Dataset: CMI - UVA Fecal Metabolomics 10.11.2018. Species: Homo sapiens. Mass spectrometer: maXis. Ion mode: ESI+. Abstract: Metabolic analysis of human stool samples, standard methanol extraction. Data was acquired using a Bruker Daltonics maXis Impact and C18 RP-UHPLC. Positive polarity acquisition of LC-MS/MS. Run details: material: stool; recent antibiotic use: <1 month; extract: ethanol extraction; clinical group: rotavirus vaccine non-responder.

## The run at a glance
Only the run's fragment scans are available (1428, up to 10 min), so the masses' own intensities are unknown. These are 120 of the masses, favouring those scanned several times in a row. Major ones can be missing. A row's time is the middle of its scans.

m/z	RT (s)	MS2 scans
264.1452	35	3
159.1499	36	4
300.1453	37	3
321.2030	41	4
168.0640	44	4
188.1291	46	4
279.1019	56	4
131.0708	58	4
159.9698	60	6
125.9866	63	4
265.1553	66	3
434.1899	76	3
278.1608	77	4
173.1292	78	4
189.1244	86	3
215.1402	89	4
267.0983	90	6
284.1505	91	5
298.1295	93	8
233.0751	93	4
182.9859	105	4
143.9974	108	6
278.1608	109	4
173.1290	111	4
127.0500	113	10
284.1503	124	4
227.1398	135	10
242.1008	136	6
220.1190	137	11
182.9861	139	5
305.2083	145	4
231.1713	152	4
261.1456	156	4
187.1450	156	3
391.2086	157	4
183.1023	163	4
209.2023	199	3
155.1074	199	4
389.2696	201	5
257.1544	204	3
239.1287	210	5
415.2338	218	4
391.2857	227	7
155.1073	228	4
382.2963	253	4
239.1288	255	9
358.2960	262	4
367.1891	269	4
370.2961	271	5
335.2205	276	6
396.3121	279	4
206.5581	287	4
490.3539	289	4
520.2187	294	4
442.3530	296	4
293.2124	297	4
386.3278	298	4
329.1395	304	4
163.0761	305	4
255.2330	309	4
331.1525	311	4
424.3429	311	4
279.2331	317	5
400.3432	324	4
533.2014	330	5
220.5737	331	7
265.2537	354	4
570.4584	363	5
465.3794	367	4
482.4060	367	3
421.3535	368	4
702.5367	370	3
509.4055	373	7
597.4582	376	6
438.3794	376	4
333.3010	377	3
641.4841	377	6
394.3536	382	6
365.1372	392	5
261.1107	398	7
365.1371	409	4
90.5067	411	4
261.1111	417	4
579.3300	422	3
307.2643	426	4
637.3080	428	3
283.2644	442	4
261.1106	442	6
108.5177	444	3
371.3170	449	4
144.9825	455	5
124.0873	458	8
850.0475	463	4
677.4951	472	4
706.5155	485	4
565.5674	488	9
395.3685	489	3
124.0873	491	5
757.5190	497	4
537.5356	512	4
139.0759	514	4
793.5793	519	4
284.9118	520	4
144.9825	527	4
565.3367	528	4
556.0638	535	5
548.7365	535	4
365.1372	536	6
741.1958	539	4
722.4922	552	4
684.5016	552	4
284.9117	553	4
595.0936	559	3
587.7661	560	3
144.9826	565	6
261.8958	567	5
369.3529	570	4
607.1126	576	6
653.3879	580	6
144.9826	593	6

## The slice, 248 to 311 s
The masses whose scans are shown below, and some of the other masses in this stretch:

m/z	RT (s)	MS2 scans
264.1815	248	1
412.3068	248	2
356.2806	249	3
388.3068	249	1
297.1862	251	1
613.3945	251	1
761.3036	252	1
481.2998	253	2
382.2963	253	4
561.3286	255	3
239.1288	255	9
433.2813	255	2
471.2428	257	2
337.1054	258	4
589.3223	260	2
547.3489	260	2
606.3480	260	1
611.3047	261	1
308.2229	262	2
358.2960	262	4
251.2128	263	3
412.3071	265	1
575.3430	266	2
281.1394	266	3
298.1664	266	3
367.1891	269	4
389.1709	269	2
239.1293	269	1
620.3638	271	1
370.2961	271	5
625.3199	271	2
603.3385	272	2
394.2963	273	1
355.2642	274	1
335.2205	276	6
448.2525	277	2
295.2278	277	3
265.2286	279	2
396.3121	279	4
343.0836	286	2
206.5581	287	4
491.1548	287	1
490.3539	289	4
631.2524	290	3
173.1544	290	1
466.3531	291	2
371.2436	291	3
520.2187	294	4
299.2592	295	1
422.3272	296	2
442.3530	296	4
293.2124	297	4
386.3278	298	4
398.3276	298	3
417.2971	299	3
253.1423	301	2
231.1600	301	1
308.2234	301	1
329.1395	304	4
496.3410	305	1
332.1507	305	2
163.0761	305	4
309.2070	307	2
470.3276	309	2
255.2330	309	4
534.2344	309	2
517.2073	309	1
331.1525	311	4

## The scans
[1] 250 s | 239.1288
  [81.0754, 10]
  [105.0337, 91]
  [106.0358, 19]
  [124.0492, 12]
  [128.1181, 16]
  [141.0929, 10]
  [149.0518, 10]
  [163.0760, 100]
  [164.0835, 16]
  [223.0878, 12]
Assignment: Likely formula C13H18O4 ([M+H]+, ion C13H19O4+). Likely class: Benzene and substituted derivatives. A better scan would help confirm this.
Peak formulas, by exact mass: 105.0337 C7H5O+ (loss of C6H14O3) | 163.0760 C10H11O2+ (loss of C3H8O2) | 164.0835 C10H12O2+•

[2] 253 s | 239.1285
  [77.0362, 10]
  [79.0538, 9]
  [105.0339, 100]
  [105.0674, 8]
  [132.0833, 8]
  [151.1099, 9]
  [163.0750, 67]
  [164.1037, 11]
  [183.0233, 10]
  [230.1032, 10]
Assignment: Likely formula C13H18O4 ([M+H]+, ion C13H19O4+).
Peak formulas, by exact mass: 79.0538 C6H7+ (loss of C7H12O4) | 105.0339 C7H5O+ (loss of C6H14O3) | 163.0750 C10H11O2+ (loss of C3H8O2)
Candidates for C13H18O4 [M+H]+, with the chance of each: 1-(2-hydroxypropoxy)propan-2-yl benzoate, CC(O)COCC(C)OC(=O)c1ccccc1 10% | other 90%

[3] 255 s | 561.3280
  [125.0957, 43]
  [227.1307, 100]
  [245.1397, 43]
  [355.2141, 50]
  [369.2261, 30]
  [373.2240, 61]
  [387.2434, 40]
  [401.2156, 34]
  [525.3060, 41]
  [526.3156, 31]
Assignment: Composition C28H49O11+; not identified further. A better scan would help confirm this.

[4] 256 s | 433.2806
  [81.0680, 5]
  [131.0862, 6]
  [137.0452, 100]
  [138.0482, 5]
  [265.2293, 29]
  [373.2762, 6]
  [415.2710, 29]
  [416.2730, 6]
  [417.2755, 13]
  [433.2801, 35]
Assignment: Neutral losses: H2O to 415.2710. By mass alone: 131.0862 C10H11+. No formula scored well. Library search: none.

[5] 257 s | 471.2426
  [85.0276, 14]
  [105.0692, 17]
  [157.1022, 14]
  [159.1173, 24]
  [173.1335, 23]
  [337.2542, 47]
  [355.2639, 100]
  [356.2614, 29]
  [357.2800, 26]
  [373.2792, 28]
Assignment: Best ion formula, uncertain: C24H39O7S+. A better scan would help confirm this.

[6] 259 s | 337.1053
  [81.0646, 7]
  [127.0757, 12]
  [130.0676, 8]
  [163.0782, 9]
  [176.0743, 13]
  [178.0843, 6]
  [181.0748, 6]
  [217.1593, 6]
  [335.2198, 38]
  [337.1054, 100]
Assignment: Best ion formula, uncertain: C18H18NaO5+. This ion alone may not settle the call.

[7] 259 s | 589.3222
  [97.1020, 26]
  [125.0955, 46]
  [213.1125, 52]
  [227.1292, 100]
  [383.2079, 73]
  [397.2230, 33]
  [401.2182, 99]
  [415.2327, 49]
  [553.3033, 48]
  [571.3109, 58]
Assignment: Best ion formula, uncertain: C29H49O12+.
Peak formulas, by exact mass: 97.1020 C7H13+ | 125.0955 C8H13O+ | 213.1125 C11H17O4+ | 227.1292 C12H19O4+ | 383.2079 C20H31O7+ | 397.2230 C21H33O7+ (loss of C8H16O5) | 401.2182 C20H33O8+ (loss of C9H16O4) | 415.2327 C21H35O8+ (loss of C8H14O4) | 553.3033 C29H45O10+ (loss of 2 H2O) | 571.3109 C29H47O11+ (loss of H2O)

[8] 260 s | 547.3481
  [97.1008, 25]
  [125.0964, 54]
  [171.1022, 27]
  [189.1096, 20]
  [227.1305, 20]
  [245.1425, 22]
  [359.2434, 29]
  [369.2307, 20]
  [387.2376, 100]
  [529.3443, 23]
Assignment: Best ion formula, uncertain: C28H51O10+.
Peak formulas, by exact mass: 97.1008 C7H13+ | 125.0964 C8H13O+ | 171.1022 C9H15O3+ | 359.2434 C19H35O6+ (loss of C9H16O4) | 387.2376 C20H35O7+ (loss of C8H16O3)

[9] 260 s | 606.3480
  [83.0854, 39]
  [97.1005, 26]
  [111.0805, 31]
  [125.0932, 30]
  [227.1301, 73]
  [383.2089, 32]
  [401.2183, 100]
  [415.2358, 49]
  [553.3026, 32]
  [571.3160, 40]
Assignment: Composition C29H52NO12+; not identified further. Likely class: Glycerolipids. A better scan would help confirm this.
Peak formulas, by exact mass: 83.0854 C6H11+ | 111.0805 C7H11O+ | 227.1301 C15H17NO+• | 383.2089 C20H31O7+ | 401.2183 C20H33O8+ | 415.2358 C21H35O8+ (loss of C8H17NO4) | 553.3026 C29H45O10+ (loss of 2 H2O + NH3) | 571.3160 C29H47O11+ (loss of H2O + NH3)

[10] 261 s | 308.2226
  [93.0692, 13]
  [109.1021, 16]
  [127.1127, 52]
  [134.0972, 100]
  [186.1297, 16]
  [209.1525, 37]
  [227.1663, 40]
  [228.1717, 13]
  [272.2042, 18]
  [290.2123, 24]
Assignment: Likely formula C18H29NO3 ([M+H]+, ion C18H30NO3+).
Peak formulas, by exact mass: 93.0692 C7H9+ | 109.1021 C8H13+ (loss of C10H17NO3) | 127.1127 C8H15O+ (loss of C10H15NO2) | 134.0972 C9H12N+ (loss of C9H18O3) | 290.2123 C18H28NO2+ (loss of H2O)

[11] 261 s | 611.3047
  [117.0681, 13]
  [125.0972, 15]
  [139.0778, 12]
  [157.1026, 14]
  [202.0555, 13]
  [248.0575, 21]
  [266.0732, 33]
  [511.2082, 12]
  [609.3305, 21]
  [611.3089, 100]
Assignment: Composition C29H48NaO12+; not identified further. This ion alone may not settle the call.

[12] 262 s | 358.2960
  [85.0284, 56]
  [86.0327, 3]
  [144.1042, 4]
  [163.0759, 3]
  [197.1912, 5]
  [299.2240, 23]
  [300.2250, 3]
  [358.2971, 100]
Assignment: Composition C20H40NO4+; not identified further.
Peak formulas, by exact mass: 85.0284 C4H5O2+ | 163.0759 C10H11O2+ | 197.1912 C13H25O+ (loss of C7H15NO3) | 299.2240 C17H31O4+ (loss of C3H9N) | 358.2971 precursor

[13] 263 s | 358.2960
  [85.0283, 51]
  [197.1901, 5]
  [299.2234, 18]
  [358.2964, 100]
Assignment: [M+H]+ of CAR 13:0, C20H39NO4 (rule-based lipid annotation).
Peak formulas, by exact mass: 85.0283 C4H5O2+ | 197.1901 C13H25O+ (loss of C7H15NO3) | 299.2234 C17H31O4+ (loss of C3H9N) | 358.2964 precursor

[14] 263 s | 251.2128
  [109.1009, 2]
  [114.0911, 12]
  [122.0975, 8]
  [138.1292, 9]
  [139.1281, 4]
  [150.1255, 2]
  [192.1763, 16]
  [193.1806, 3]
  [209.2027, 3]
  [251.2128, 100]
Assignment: Likely formula C15H26N2O ([M+H]+, ion C15H27N2O+). A better scan would help confirm this.
Peak formulas, by exact mass: 109.1009 C8H13+ (loss of C7H14N2O) | 114.0911 C6H12NO+ (loss of C9H15N) | 122.0975 C8H12N+ (loss of C7H15NO) | 192.1763 C13H22N+ (loss of C2H5NO) | 209.2027 C13H25N2+ (loss of C2H2O) | 251.2128 precursor
Candidates for C15H26N2O [M+H]+, with the chance of each: 7,15-diazatetracyclo[7.7.1.02,7.010,15]heptadecan-4-ol, OC1CCN2CC3CC(CN4CCCCC34)C2C1 14% | spartein-5-ol, OC1CCCN2CC3CC(CN4CCCCC34)C12 8% | 7,15-diazatetracyclo[7.7.1.02,7.010,15]heptadecan-5-ol, OC1CCC2C3CC(CN2C1)C1CCCCN1C3 4% | other 74%

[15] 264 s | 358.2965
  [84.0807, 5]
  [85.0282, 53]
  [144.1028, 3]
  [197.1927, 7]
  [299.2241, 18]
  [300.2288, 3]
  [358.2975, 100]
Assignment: Lipid: CAR 13:0 (C20H39NO4, [M+H]+).
Peak formulas, by exact mass: 84.0807 C5H10N+ | 85.0282 C4H5O2+ | 144.1028 C7H14NO2+ | 299.2241 C17H31O4+ (loss of C3H9N) | 358.2975 precursor

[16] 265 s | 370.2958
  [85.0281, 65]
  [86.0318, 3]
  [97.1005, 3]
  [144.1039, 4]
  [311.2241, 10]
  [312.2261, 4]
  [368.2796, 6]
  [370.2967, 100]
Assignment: CAR 14:1, C21H39NO4, [M+H]+; acylcarnitine by its class-specific fragments.
Peak formulas, by exact mass: 85.0281 C4H5O2+ | 311.2241 C18H31O4+ (loss of C3H9N) | 370.2967 precursor

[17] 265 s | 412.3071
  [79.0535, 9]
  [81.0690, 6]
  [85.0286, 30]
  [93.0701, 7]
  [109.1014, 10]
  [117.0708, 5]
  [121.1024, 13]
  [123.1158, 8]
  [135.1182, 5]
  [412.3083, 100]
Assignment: [M+H]+ of CAR 16:2;O, C23H41NO5 (rule-based lipid annotation).
Peak formulas, by exact mass: 79.0535 C6H7+ | 85.0286 C4H5O2+ | 93.0701 C7H9+ | 109.1014 C8H13+ | 117.0708 C9H9+ | 121.1024 C9H13+ | 135.1182 C10H15+ | 412.3083 precursor

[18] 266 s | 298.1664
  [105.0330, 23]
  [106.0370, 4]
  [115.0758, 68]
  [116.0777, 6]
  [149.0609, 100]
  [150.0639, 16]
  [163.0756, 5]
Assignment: Likely formula C15H20O5 ([M+NH4]+, ion C15H24NO5+). Likely class: Benzene and substituted derivatives.
Peak formulas, by exact mass: 105.0330 C7H5O+ (loss of C8H19NO4) | 115.0758 C6H11O2+ (loss of C9H13NO3) | 149.0609 C9H9O2+ (loss of C6H15NO3) | 163.0756 C10H11O2+ (loss of C5H13NO3)

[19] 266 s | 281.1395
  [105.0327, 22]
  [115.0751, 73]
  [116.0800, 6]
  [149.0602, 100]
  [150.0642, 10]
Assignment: Elutes with scan 18, and the two masses fit one molecule, C15H20O5, as [M+NH4]+ there and [M+H]+ here. The ion is then C15H21O5+.
Peak formulas, by exact mass: 115.0751 C6H11O2+ (loss of C9H10O3) | 149.0602 C9H9O2+ (loss of C6H12O3)

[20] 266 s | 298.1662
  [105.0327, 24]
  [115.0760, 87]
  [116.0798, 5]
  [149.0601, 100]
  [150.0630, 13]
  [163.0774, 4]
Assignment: Best ion formula, uncertain: C15H24NO5+. This ion alone may not settle the call.
Peak formulas, by exact mass: 115.0760 C6H11O2+ (loss of C9H13NO3) | 149.0601 C9H9O2+ (loss of C6H15NO3)

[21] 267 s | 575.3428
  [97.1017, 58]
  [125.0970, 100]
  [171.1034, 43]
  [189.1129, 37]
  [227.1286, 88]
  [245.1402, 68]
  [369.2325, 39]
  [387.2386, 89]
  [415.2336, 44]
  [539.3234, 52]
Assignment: Best ion formula, uncertain: C29H51O11+.
Peak formulas, by exact mass: 97.1017 C7H13+ | 125.0970 C8H13O+ | 189.1129 C9H17O4+ | 227.1286 C12H19O4+ | 245.1402 C12H21O5+ | 387.2386 C20H35O7+ (loss of C9H16O4) | 415.2336 C21H35O8+ (loss of C8H16O3) | 539.3234 C29H47O9+ (loss of 2 H2O)

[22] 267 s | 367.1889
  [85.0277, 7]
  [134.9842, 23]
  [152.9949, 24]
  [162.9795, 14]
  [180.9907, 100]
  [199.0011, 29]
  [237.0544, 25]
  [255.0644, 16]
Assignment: Likely formula C16H31O7P ([M+H]+, ion C16H32O7P+).
Peak formulas, by exact mass: 134.9842 C3H4O4P+ | 152.9949 C3H6O5P+ | 162.9795 C4H4O5P+ | 180.9907 C4H6O6P+ (loss of C12H26O) | 199.0011 C4H8O7P+ (loss of C12H24) | 255.0644 C8H16O7P+ (loss of C8H16)

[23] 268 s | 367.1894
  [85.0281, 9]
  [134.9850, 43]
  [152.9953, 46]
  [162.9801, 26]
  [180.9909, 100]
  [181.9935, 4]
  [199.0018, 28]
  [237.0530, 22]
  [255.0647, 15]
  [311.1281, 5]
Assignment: Likely formula C16H31O7P ([M+H]+, ion C16H32O7P+). Likely class: Organic phosphonic acids and derivatives.
Peak formulas, by exact mass: 85.0281 C4H5O2+ | 134.9850 C3H4O4P+ | 152.9953 C3H6O5P+ | 162.9801 C4H4O5P+ | 180.9909 C4H6O6P+ (loss of C12H26O) | 199.0018 C4H8O7P+ (loss of C12H24) | 237.0530 C8H14O6P+ (loss of C8H18O) | 255.0647 C8H16O7P+ (loss of C8H16) | 311.1281 C12H24O7P+ (loss of C4H8)
Candidates for C16H31O7P [M+H]+, with the chance of each: CCCCOC(=O)CC(C(=O)O)P(=O)(OCCCC)OCCCC (in silico) 7% | CCCCOC(=O)CC(C(=O)OCCCC)P(=O)(OCC)OCC (in silico) 5% | other 88%

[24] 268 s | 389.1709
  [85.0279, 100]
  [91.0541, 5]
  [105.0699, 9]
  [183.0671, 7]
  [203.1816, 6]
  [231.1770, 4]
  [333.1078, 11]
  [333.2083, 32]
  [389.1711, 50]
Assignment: Appears at about the same time as scan 22, and the two masses fit one molecule, C16H31O7P, as [M+H]+ there and [M+Na]+ here. That would make the ion C16H31NaO7P+.
Peak formulas, by exact mass: 85.0279 C4H5O2+ | 91.0541 C7H7+ | 105.0699 C8H9+ | 333.1078 C12H23NaO7P+ (loss of C4H8) | 389.1711 precursor

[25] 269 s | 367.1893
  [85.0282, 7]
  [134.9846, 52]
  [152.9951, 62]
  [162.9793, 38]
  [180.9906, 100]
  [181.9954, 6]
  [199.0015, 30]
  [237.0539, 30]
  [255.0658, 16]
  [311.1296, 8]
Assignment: Likely formula C16H31O7P ([M+H]+, ion C16H32O7P+). Likely class: Organic phosphonic acids and derivatives.
Peak formulas, by exact mass: 85.0282 C4H5O2+ | 134.9846 C3H4O4P+ | 152.9951 C3H6O5P+ | 162.9793 C4H4O5P+ | 180.9906 C4H6O6P+ (loss of C12H26O) | 199.0015 C4H8O7P+ (loss of C12H24) | 237.0539 C8H14O6P+ (loss of C8H18O)
Candidates for C16H31O7P [M+H]+, with the chance of each: CCCCOC(=O)CC(C(=O)O)P(=O)(OCCCC)OCCCC (in silico) 7% | CCCCOC(=O)CC(C(=O)OCCCC)P(=O)(OCC)OCC (in silico) 5% | other 88%

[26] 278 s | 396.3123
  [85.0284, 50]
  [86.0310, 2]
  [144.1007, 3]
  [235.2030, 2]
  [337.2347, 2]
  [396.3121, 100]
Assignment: Composition C23H42NO4+; not identified further. Likely class: Fatty Acyls.
Peak formulas, by exact mass: 85.0284 C4H5O2+ | 396.3121 precursor

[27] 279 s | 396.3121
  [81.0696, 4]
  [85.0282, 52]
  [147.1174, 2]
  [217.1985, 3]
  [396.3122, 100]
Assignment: Composition C23H42NO4+; not identified further.
Peak formulas, by exact mass: 81.0696 C6H9+ | 85.0282 C4H5O2+ | 147.1174 C11H15+ | 396.3122 precursor

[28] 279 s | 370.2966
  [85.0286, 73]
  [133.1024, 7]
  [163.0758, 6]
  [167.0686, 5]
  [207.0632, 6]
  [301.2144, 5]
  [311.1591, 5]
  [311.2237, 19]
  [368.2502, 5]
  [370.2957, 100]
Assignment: Composition C21H40NO4+; not identified further.
Peak formulas, by exact mass: 85.0286 C4H5O2+ | 133.1024 C10H13+ | 163.0758 C10H11O2+ | 311.2237 C18H31O4+ (loss of C3H9N) | 370.2957 precursor

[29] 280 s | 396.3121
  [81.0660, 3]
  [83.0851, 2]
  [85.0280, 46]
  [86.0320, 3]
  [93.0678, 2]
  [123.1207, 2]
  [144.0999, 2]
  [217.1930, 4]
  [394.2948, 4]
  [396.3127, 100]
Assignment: Composition C23H42NO4+; not identified further. Likely class: Fatty Acyls.
Peak formulas, by exact mass: 83.0851 C6H11+ | 85.0280 C4H5O2+ | 396.3127 precursor

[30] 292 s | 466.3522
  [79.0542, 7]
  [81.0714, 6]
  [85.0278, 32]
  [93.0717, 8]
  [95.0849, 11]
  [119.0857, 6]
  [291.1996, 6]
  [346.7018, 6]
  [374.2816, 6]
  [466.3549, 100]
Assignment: Best ion formula, uncertain: C27H48NO5+. A better scan would help confirm this.

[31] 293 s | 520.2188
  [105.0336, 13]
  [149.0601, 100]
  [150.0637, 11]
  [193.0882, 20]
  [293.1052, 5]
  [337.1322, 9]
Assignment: Likely formula C26H30O10 ([M+NH4]+, ion C26H34NO10+). Likely class: Benzene and substituted derivatives.
Peak formulas, by exact mass: 105.0336 C7H5O+ | 149.0601 C9H9O2+ | 193.0882 C14H11N+•
Candidates for C26H30O10 [M+NH4]+, with the chance of each: O=C(CCC(=O)OCCOCCOC(=O)c1ccccc1)OCCOCCOC(=O)c1ccccc1 (in silico) 23% | other 77%

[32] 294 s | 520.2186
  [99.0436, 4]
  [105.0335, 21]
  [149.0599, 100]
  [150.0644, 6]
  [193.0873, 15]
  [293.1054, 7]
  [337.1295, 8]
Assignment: Likely formula C26H30O10 ([M+NH4]+, ion C26H34NO10+).
Peak formulas, by exact mass: 99.0436 C5H7O2+ | 105.0335 C7H5O+ | 149.0599 C9H9O2+ | 193.0873 C11H13O3+ | 337.1295 C17H21O7+ (loss of C9H13NO3)
Candidates for C26H30O10 [M+NH4]+, with the chance of each: O=C(CCC(=O)OCCOCCOC(=O)c1ccccc1)OCCOCCOC(=O)c1ccccc1 (in silico) 23% | other 77%

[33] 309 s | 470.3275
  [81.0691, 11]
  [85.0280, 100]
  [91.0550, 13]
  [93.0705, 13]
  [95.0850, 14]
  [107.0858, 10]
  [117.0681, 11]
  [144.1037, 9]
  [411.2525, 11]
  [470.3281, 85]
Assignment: Best ion formula, uncertain: C29H44NO4+. A better scan would help confirm this.
Peak formulas, by exact mass: 85.0280 C4H5O2+ | 91.0550 C7H7+ | 93.0705 C7H9+ | 95.0850 C7H11+ | 107.0858 C8H11+ | 411.2525 C26H35O4+ (loss of C3H9N) | 470.3281 precursor

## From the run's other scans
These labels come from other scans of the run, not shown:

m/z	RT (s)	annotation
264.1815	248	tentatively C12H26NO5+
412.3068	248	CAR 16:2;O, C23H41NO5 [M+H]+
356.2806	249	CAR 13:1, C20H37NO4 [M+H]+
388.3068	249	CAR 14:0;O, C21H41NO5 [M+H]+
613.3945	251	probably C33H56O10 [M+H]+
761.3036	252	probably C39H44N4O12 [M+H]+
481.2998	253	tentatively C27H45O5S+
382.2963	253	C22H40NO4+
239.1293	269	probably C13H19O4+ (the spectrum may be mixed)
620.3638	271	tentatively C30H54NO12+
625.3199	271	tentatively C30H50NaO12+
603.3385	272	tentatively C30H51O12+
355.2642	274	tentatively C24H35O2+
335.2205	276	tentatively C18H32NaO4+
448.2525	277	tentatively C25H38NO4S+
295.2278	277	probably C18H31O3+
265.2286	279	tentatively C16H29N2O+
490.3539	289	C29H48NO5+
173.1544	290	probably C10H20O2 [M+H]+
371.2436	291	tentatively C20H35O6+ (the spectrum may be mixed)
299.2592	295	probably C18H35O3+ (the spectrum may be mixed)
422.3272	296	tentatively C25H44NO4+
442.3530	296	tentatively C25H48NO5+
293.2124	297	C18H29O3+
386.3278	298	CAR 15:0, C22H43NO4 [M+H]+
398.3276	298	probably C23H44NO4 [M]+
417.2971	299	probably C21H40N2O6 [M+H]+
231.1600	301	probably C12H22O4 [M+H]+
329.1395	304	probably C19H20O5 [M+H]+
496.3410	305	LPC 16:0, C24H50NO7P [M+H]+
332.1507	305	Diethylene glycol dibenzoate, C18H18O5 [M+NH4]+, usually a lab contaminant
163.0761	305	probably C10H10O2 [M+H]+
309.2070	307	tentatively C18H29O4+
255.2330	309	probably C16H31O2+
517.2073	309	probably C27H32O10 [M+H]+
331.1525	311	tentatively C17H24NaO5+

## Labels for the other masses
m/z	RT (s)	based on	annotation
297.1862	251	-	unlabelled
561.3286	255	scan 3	probably C28H49O11+
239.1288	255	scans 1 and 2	probably C13H18O4 [M+H]+
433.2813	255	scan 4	unlabelled
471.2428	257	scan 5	tentatively C24H39O7S+
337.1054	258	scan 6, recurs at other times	tentatively C18H18NaO5+ (perhaps background, or a peak's tail)
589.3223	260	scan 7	tentatively C29H49O12+
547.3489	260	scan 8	tentatively C28H51O10+
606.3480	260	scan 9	probably C29H52NO12+
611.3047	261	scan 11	probably C29H48NaO12+
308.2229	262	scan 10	probably C18H29NO3 [M+H]+
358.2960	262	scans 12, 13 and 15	CAR 13:0, C20H39NO4 [M+H]+
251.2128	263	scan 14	probably C15H26N2O [M+H]+
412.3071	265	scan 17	CAR 16:2;O, C23H41NO5 [M+H]+
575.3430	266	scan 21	tentatively C29H51O11+
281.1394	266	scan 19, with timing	probably [M+H]+ of the molecule that gives 298.1664 (C15H20O5)
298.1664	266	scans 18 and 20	probably C15H20O5 [M+NH4]+
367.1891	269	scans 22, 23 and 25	probably C16H31O7P [M+H]+
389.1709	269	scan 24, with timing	probably [M+Na]+ of the molecule that gives 367.1891 (C16H31O7P)
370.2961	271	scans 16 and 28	CAR 14:1, C21H39NO4 [M+H]+
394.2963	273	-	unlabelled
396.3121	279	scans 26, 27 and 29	C23H42NO4+
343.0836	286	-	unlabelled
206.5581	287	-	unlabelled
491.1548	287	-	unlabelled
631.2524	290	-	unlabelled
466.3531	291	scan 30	tentatively C27H48NO5+
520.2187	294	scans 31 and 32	probably C26H30O10 [M+NH4]+
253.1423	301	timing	probably [M+Na]+ of the molecule that gives 231.1600 (C12H22O4)
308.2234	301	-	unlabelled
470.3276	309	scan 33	tentatively C29H44NO4+
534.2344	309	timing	probably [M+NH4]+ of the molecule that gives 517.2073 (C27H32O10)

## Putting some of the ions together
- At 266 s, 2 masses probably come from one molecule, C15H20O5: 298.1664 [M+NH4]+ and 281.1394 [M+H]+.
- At 269 s, 2 masses probably come from one molecule, C16H31O7P: 367.1891 [M+H]+ and 389.1709 [M+Na]+.
- At 301 s, 2 masses probably come from one molecule, C12H22O4: 231.1600 [M+H]+ and 253.1423 [M+Na]+.
- At 309 s, 2 masses probably come from one molecule, C27H32O10: 517.2073 [M+H]+ and 534.2344 [M+NH4]+.